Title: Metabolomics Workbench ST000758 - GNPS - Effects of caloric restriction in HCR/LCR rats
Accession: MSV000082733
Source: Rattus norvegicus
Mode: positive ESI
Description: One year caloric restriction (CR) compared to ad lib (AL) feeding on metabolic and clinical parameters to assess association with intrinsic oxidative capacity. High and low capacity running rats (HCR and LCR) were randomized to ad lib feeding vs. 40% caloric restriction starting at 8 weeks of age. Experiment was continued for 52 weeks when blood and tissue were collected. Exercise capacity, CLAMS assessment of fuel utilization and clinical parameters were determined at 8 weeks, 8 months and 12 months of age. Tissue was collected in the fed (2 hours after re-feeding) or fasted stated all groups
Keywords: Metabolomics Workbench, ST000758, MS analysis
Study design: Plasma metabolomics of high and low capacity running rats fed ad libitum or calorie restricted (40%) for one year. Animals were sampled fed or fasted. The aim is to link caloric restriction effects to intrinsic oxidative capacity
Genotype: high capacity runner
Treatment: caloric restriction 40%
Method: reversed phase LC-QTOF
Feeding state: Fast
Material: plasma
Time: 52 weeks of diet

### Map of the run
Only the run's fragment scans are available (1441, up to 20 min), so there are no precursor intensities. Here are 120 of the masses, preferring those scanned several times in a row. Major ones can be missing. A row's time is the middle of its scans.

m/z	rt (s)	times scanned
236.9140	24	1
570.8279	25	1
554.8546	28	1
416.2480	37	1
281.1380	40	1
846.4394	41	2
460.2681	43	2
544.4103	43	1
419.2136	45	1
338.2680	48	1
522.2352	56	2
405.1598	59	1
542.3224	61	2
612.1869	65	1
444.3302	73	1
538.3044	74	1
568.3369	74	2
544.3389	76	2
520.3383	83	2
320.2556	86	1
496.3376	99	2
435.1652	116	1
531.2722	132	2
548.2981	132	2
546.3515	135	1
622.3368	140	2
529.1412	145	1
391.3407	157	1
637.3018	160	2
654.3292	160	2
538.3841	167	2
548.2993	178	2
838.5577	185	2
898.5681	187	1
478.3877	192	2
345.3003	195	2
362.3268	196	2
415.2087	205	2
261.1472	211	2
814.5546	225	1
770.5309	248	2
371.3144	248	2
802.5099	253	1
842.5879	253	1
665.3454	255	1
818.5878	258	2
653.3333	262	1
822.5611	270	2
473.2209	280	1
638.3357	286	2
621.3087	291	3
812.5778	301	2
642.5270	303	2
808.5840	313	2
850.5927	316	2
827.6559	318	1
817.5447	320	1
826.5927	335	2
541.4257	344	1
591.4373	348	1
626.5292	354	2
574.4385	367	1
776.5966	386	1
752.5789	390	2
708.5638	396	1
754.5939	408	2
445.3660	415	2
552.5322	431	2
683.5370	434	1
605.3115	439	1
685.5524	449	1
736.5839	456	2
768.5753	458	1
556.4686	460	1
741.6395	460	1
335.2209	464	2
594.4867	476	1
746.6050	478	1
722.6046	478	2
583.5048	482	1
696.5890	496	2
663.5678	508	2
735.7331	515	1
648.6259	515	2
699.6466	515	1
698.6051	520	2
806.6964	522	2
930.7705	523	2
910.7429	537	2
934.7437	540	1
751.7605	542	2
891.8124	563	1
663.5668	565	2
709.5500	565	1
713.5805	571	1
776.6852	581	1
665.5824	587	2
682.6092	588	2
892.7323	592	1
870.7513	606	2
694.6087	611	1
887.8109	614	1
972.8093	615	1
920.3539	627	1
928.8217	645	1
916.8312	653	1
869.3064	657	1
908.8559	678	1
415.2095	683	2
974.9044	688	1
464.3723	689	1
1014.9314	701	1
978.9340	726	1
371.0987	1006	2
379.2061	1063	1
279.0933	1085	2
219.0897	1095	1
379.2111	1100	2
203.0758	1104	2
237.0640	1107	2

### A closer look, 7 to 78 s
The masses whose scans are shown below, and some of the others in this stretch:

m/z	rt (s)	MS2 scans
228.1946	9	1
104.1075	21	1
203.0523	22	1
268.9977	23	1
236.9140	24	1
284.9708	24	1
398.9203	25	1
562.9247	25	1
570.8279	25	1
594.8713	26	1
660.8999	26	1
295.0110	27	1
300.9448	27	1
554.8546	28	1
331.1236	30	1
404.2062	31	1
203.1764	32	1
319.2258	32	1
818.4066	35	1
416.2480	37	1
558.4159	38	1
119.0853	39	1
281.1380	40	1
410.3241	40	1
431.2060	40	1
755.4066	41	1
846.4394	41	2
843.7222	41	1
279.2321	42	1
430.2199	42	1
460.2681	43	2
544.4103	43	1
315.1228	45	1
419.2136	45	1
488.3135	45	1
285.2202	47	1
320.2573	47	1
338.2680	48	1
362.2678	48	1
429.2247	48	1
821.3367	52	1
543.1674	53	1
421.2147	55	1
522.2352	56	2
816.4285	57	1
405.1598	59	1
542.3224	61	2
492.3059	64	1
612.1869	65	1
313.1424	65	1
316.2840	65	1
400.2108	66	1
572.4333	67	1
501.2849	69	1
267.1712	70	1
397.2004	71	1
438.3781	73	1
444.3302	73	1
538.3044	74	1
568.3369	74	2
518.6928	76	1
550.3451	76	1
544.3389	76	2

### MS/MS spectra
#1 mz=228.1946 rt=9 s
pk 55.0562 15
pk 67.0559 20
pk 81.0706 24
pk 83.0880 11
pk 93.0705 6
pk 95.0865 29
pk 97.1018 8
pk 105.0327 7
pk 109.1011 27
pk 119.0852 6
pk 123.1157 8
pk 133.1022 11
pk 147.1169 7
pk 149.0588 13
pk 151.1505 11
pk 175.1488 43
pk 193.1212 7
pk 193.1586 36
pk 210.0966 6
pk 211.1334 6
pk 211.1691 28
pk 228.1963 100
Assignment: Composition C13H26NO2+; not identified further. Likely class: Fatty Acyls.
Annotated peaks: 228.1963: C13H26NO2+ (precursor); 211.1691: C13H23O2+; 193.1586: C13H21O+; 175.1488: C13H19+; 147.1169: C11H15+; 133.1022: C10H13+; 123.1157: C9H15+; 119.0852: C9H11+; 109.1011: C8H13+; 97.1018: C7H13+; 95.0865: C7H11+; 93.0705: C7H9+; 81.0706: C6H9+

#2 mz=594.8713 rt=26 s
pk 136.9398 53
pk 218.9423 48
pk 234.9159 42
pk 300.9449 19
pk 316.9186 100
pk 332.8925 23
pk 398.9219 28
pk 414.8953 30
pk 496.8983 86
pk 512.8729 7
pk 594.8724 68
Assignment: Reads as inorganic or metal-containing ion.

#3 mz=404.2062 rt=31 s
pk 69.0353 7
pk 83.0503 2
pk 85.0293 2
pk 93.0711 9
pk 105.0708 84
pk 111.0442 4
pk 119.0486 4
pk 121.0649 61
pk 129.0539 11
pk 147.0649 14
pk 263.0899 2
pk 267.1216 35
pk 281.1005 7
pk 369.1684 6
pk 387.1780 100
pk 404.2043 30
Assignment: Likely formula C22H26O6 ([M+NH4]+, ion C22H30NO6+).
Ranked candidates for C22H26O6 [M+NH4]+: Cc1ccc(C2OC3COC(c4ccc(C)cc4)OC3C(C(O)CO)O2)cc1 0.47; Cc1cccc(C2OC3COC(c4cccc(C)c4)OC3C(C(O)CO)O2)c1 0.06; Cc1ccccc1C1OC2COC(c3ccccc3C)OC2C(C(O)CO)O1 0.05; Cc1ccc(C2OCC(C3OC(c4ccc(C)cc4)OC3C(O)CO)O2)cc1 0.04; other 0.38
Annotated peaks: 404.2043: C22H30NO6+ (precursor); 387.1780: C22H27O6+; 369.1684: C22H25O5+; 281.1005: C14H17O6+; 267.1216: C14H19O5+; 147.0649: C6H11O4+; 129.0539: C6H9O3+; 121.0649: C8H9O+; 119.0486: C8H7O+; 105.0708: C8H9+; 93.0711: C7H9+

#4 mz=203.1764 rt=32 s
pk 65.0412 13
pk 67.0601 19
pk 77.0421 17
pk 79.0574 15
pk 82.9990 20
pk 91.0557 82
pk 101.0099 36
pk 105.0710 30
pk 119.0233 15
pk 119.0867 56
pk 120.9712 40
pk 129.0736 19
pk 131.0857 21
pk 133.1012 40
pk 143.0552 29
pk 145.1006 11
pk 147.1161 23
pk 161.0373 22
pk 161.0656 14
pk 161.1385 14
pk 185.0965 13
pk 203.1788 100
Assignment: Losses from the precursor: C4H8 to 147.1161. No confident formula. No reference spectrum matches.

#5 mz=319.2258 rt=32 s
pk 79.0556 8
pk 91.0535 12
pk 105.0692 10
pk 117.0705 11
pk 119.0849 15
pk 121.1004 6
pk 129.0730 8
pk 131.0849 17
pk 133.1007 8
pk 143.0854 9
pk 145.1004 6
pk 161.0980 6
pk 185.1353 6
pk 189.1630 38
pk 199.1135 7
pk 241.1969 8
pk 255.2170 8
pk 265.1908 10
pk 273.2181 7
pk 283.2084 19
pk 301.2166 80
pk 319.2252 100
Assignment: Composition C20H31O3+; not identified further.
Annotated peaks: 319.2252: C20H31O3+ (precursor); 301.2166: C20H29O2+; 283.2084: C20H27O+; 241.1969: C18H25+; 189.1630: C14H21+; 145.1004: C11H13+; 143.0854: C11H11+; 133.1007: C10H13+; 131.0849: C10H11+; 121.1004: C9H13+; 119.0849: C9H11+; 117.0705: C9H9+; 105.0692: C8H9+; 91.0535: C7H7+; 79.0556: C6H7+

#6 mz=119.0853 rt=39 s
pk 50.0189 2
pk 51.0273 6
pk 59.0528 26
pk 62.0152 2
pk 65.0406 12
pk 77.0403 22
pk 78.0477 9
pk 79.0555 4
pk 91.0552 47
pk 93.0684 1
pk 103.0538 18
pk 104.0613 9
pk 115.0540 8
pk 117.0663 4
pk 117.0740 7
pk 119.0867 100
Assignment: Composition C9H11+; not identified further.
Annotated peaks: 119.0867: C9H11+ (precursor); 103.0538: C8H7+; 91.0552: C7H7+; 79.0555: C6H7+

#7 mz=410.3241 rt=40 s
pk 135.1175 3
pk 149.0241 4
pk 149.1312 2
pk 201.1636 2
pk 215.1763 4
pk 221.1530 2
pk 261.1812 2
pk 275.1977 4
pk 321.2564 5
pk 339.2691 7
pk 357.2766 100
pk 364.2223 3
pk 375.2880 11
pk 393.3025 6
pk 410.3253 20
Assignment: ChenoDeoxyCholic acid, CC(CCC(=O)O)C1CCC2C3C(O)CC4CC(O)CCC4(C)C3CCC12C or a close isomer (C24H40O4, [M+NH4]+).
Annotated peaks: 410.3253: C24H44NO4+ (precursor); 393.3025: C24H41O4+; 375.2880: C24H39O3+; 357.2766: C24H37O2+; 339.2691: C24H35O+; 321.2564: C24H33+; 149.0241: C8H5O3+

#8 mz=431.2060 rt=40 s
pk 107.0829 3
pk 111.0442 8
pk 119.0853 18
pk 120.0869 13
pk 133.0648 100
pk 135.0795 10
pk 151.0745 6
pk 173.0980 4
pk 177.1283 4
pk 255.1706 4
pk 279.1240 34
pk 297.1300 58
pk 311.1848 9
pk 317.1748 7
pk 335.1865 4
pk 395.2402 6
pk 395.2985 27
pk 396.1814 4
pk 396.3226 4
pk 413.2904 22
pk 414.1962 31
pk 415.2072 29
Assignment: Tentative formulas, best first: C24H31O7+, score 0.26. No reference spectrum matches.

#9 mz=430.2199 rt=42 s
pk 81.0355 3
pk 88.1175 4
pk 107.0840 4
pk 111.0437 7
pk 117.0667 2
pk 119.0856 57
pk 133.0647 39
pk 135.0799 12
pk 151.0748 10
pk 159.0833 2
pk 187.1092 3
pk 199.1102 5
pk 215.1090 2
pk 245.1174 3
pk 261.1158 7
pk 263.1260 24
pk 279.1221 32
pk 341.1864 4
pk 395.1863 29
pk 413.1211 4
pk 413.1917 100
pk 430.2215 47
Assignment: Likely formula C24H28O6 ([M+NH4]+, ion C24H32NO6+).
Annotated peaks: 430.2215: C24H32NO6+ (precursor); 395.1863: C24H27O5+; 279.1221: C15H19O5+; 263.1260: C15H19O4+; 151.0748: C9H11O2+; 135.0799: C9H11O+; 133.0647: C9H9O+; 119.0856: C9H11+; 111.0437: C6H7O2+

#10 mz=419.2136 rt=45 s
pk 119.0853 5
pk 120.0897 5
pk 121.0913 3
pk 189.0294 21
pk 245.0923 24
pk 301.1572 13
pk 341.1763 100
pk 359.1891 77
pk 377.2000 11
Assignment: Tentative formulas, best first: C22H31N2O6+, score 0.12. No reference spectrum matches.

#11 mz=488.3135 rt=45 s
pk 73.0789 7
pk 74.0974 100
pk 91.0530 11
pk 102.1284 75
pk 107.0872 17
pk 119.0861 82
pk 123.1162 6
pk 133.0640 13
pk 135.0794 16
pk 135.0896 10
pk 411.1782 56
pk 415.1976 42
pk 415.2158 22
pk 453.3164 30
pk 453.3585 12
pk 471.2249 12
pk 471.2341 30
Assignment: Low-mass fragments fit 119.0861 C9H11+, 102.1284 C6H16N+, 74.0974 C4H12N+. Tentative formulas, best first: C32H42NO3+, score 0.34. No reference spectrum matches.

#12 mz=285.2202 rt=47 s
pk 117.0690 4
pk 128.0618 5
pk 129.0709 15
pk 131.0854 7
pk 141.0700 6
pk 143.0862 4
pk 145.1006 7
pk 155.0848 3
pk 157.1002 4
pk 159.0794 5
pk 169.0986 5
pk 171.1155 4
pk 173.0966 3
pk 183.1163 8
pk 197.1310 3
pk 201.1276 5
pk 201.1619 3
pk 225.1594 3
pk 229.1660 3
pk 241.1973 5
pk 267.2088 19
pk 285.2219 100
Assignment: Composition C20H29O+; not identified further.
Annotated peaks: 285.2219: C20H29O+ (precursor); 267.2088: C20H27+; 241.1973: C18H25+; 201.1276: C14H17O+; 183.1163: C14H15+; 173.0966: C12H13O+; 159.0794: C11H11O+; 157.1002: C12H13+; 155.0848: C12H11+; 145.1006: C11H13+; 143.0862: C11H11+; 141.0700: C11H9+; 131.0854: C10H11+; 129.0709: C10H9+; 117.0690: C9H9+

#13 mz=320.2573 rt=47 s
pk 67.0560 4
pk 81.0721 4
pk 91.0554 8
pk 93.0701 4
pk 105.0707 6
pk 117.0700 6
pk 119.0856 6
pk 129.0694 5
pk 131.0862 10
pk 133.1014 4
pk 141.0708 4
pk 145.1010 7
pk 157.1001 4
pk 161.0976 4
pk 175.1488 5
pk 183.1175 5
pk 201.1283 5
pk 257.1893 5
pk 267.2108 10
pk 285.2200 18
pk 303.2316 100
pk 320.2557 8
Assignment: Composition C20H34NO2+; not identified further.
Annotated peaks: 320.2557: C20H34NO2+ (precursor); 303.2316: C20H31O2+; 285.2200: C20H29O+; 267.2108: C20H27+; 257.1893: C18H25O+; 175.1488: C13H19+; 161.0976: C11H13O+; 145.1010: C11H13+; 133.1014: C10H13+; 131.0862: C10H11+; 129.0694: C10H9+; 119.0856: C9H11+; 117.0700: C9H9+; 105.0707: C8H9+; 91.0554: C7H7+

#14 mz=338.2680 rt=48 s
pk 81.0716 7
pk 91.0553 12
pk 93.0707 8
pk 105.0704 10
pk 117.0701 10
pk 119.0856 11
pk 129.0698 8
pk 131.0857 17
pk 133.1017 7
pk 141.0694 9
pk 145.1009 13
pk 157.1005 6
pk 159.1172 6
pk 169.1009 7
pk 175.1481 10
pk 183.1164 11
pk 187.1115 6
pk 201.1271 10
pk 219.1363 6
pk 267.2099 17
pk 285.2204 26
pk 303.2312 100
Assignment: Composition C20H36NO3+; not identified further.
Annotated peaks: 303.2312: C20H31O2+; 285.2204: C20H29O+; 267.2099: C20H27+; 183.1164: C14H15+; 175.1481: C13H19+; 169.1009: C13H13+; 159.1172: C12H15+; 157.1005: C12H13+; 145.1009: C11H13+; 141.0694: C11H9+; 133.1017: C10H13+; 131.0857: C10H11+; 129.0698: C10H9+; 119.0856: C9H11+; 117.0701: C9H9+; 105.0704: C8H9+; 93.0707: C7H9+; 91.0553: C7H7+

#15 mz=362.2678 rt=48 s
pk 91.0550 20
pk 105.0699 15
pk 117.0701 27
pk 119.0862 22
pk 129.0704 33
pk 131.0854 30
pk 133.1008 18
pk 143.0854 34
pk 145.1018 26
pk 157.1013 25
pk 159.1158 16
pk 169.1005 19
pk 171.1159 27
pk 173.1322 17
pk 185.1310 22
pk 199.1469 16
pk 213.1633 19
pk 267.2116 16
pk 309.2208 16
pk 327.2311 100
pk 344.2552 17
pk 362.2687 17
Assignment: Tentative composition C22H36NO3+.
Annotated peaks: 362.2687: C22H36NO3+ (precursor); 327.2311: C22H31O2+; 309.2208: C22H29O+; 267.2116: C20H27+; 213.1633: C16H21+; 199.1469: C15H19+; 173.1322: C13H17+; 171.1159: C13H15+; 169.1005: C13H13+; 159.1158: C12H15+; 157.1013: C12H13+; 145.1018: C11H13+; 143.0854: C11H11+; 133.1008: C10H13+; 131.0854: C10H11+; 129.0704: C10H9+; 119.0862: C9H11+; 117.0701: C9H9+; 105.0699: C8H9+; 91.0550: C7H7+

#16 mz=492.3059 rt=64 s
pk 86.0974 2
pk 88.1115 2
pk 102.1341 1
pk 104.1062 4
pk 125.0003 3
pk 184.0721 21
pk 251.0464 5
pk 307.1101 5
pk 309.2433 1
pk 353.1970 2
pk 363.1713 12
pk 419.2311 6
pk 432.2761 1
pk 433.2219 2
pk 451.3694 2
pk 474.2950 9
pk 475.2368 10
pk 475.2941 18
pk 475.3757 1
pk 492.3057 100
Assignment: Fragments are those of a lysophosphatidylcholine. Mass fits LPC 16:2, C24H46NO7P, as [M+H]+.
Annotated peaks: 492.3057: C24H47NO7P+ (precursor); 474.2950: C24H45NO6P+; 309.2433: C19H33O3+; 251.0464: C12H12O4P+; 184.0721: C5H15NO4P+; 125.0003: C2H6O4P+; 104.1062: C5H14NO+; 88.1115: C5H14N+; 86.0974: C5H12N+

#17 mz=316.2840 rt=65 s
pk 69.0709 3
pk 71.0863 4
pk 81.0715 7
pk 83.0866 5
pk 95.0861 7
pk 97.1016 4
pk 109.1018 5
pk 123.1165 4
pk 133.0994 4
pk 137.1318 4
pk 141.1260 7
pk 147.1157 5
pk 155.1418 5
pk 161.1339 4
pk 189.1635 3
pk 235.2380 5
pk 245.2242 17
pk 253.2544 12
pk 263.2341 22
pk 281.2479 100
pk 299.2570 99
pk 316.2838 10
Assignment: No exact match. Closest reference: Nephromopsic acid, CCCCCCCCCCCCCC1OC(=O)C(C)C1C(=O)O ([M+NH4]+ 344.2795), shifted by -27.9949 (-CO). That gives C18H34O3 ([M+NH4]+). Treat the relationship as a lead only.
Annotated peaks: 316.2838: C18H38NO3+ (precursor); 299.2570: C18H35O3+; 281.2479: C18H33O2+; 253.2544: C17H33O+; 161.1339: C12H17+; 147.1157: C11H15+; 137.1318: C10H17+; 123.1165: C9H15+; 109.1018: C8H13+; 97.1016: C7H13+; 95.0861: C7H11+; 83.0866: C6H11+; 81.0715: C6H9+; 71.0863: C5H11+; 69.0709: C5H9+

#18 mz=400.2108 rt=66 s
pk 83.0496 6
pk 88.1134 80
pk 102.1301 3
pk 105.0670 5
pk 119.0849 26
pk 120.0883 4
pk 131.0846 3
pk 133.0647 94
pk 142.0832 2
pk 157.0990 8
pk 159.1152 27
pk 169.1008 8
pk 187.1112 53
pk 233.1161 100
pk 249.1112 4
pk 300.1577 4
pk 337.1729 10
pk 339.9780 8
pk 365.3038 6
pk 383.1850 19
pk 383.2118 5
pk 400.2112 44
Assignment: Composition C23H30NO5+; not identified further.
Annotated peaks: 400.2112: C23H30NO5+ (precursor); 383.1850: C23H27O5+; 300.1577: C18H22NO3+; 249.1112: C14H17O4+; 233.1161: C14H17O3+; 187.1112: C13H15O+; 169.1008: C13H13+; 133.0647: C9H9O+; 119.0849: C9H11+; 83.0496: C5H7O+

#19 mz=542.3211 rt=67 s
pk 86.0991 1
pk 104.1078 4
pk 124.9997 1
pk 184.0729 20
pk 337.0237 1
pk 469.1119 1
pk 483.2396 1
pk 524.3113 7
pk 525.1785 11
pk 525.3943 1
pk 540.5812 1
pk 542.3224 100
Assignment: lysophosphatidylcholine; LPC 20:5; C28H48NO7P; [M+H]+. Double-bond position and branching are not determined.
Annotated peaks: 542.3224: C28H49NO7P+ (precursor); 524.3113: C28H47NO6P+; 184.0729: C5H15NO4P+; 124.9997: C2H6O4P+; 104.1078: C5H14NO+

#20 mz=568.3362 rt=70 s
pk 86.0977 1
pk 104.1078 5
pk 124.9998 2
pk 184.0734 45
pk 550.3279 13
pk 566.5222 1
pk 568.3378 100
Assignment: [M+H]+ of LPC 22:6, C30H50NO7P (rule-based lipid annotation). Double-bond position and branching are not determined.
Annotated peaks: 568.3378: C30H51NO7P+ (precursor); 550.3279: C30H49NO6P+; 184.0734: C5H15NO4P+; 124.9998: C2H6O4P+; 104.1078: C5H14NO+

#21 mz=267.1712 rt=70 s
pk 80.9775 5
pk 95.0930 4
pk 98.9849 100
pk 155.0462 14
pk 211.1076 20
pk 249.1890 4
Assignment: Tentative formulas, best first: C12H28O4P+, score 0.39. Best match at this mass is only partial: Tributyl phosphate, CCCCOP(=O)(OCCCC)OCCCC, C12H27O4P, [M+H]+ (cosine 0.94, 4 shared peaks).

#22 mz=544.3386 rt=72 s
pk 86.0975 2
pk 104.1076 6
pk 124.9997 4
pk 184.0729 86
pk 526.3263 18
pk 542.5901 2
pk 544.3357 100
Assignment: lysophosphatidylcholine; LPC 20:4; C28H50NO7P; [M+H]+.
Annotated peaks: 544.3357: C28H51NO7P+ (precursor); 526.3263: C28H49NO6P+; 184.0729: C5H15NO4P+; 124.9997: C2H6O4P+; 104.1076: C5H14NO+

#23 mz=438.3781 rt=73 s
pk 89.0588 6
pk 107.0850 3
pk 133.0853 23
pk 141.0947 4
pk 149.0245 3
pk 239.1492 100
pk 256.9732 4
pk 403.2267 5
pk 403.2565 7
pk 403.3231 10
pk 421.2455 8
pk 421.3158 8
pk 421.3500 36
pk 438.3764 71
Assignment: Likely formula C23H48O6 ([M+NH4]+, ion C23H52NO6+).
Ranked candidates for C23H48O6 [M+NH4]+: 2-[2-[2-[2-(2-tridecoxyethoxy)ethoxy]ethoxy]ethoxy]ethanol, CCCCCCCCCCCCCOCCOCCOCCOCCOCCO 0.11; CCCCCCCCCCCC(C)OCCOCCOCCOCCOCCO (in silico) 0.06; other 0.83
Annotated peaks: 438.3764: C23H52NO6+ (precursor); 421.3500: C23H49O6+; 239.1492: C10H23O6+

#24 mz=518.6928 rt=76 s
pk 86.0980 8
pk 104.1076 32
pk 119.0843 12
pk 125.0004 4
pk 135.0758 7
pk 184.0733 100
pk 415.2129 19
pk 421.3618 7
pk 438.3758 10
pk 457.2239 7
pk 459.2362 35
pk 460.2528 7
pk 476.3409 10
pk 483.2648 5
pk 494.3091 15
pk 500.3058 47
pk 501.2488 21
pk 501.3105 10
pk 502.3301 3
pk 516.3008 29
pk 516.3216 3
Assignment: Low-mass fragments fit 104.1076 C5H14NO+, 86.0980 C5H12N+. No confident formula. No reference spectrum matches.

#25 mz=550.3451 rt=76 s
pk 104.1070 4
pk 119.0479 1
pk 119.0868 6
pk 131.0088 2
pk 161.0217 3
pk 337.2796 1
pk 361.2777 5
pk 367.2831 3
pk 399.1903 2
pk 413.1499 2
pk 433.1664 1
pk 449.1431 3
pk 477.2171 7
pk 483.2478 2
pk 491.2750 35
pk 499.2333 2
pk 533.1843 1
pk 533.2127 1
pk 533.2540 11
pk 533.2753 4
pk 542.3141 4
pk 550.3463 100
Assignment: Losses from the precursor: C3H9N to 491.2750. Low-mass fragments fit 119.0868 C9H11+, 104.1070 C5H14NO+. No confident formula. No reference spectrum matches.

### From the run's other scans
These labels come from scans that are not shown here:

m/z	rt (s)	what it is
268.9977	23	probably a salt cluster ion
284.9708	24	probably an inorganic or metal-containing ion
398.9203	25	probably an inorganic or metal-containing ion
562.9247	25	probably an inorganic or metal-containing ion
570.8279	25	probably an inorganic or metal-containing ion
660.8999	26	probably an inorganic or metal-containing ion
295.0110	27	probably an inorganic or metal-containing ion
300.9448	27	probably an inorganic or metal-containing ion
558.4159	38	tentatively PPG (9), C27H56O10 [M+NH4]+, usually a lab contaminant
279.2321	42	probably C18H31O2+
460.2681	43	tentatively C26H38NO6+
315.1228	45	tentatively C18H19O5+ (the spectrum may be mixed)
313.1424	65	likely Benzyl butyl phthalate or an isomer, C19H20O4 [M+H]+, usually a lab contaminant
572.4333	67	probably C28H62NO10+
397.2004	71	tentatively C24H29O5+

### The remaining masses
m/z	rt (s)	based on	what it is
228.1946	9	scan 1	C13H26NO2+
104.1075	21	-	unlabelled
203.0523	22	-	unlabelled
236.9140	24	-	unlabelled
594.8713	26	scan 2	probably an inorganic or metal-containing ion
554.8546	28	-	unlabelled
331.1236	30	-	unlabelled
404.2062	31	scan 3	probably C22H26O6 [M+NH4]+
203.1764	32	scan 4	unlabelled
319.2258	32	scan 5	C20H31O3+
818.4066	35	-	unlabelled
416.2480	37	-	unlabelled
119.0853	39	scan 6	C9H11+
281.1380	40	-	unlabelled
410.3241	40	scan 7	ChenoDeoxyCholic acid or an isomer, C24H40O4 [M+NH4]+
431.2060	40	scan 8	unlabelled
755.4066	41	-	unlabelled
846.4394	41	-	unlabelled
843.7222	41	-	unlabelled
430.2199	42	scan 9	probably C24H28O6 [M+NH4]+
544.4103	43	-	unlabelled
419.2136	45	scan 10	unlabelled
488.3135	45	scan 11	unlabelled
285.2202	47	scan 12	C20H29O+
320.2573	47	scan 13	C20H34NO2+
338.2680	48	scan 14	C20H36NO3+
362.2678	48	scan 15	tentatively C22H36NO3+
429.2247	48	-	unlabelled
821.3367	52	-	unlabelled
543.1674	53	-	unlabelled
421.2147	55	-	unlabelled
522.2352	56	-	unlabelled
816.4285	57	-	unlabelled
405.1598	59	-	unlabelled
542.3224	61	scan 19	LPC 20:5, C28H48NO7P [M+H]+
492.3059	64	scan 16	LPC 16:2, C24H46NO7P [M+H]+
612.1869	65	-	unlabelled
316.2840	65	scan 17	probably C18H34O3 [M+NH4]+
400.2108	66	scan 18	C23H30NO5+
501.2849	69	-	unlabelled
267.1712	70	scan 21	unlabelled
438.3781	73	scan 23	probably C23H48O6 [M+NH4]+
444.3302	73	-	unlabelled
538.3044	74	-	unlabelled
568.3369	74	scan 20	LPC 22:6, C30H50NO7P [M+H]+
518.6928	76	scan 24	unlabelled
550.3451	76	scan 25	unlabelled
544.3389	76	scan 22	LPC 20:4, C28H50NO7P [M+H]+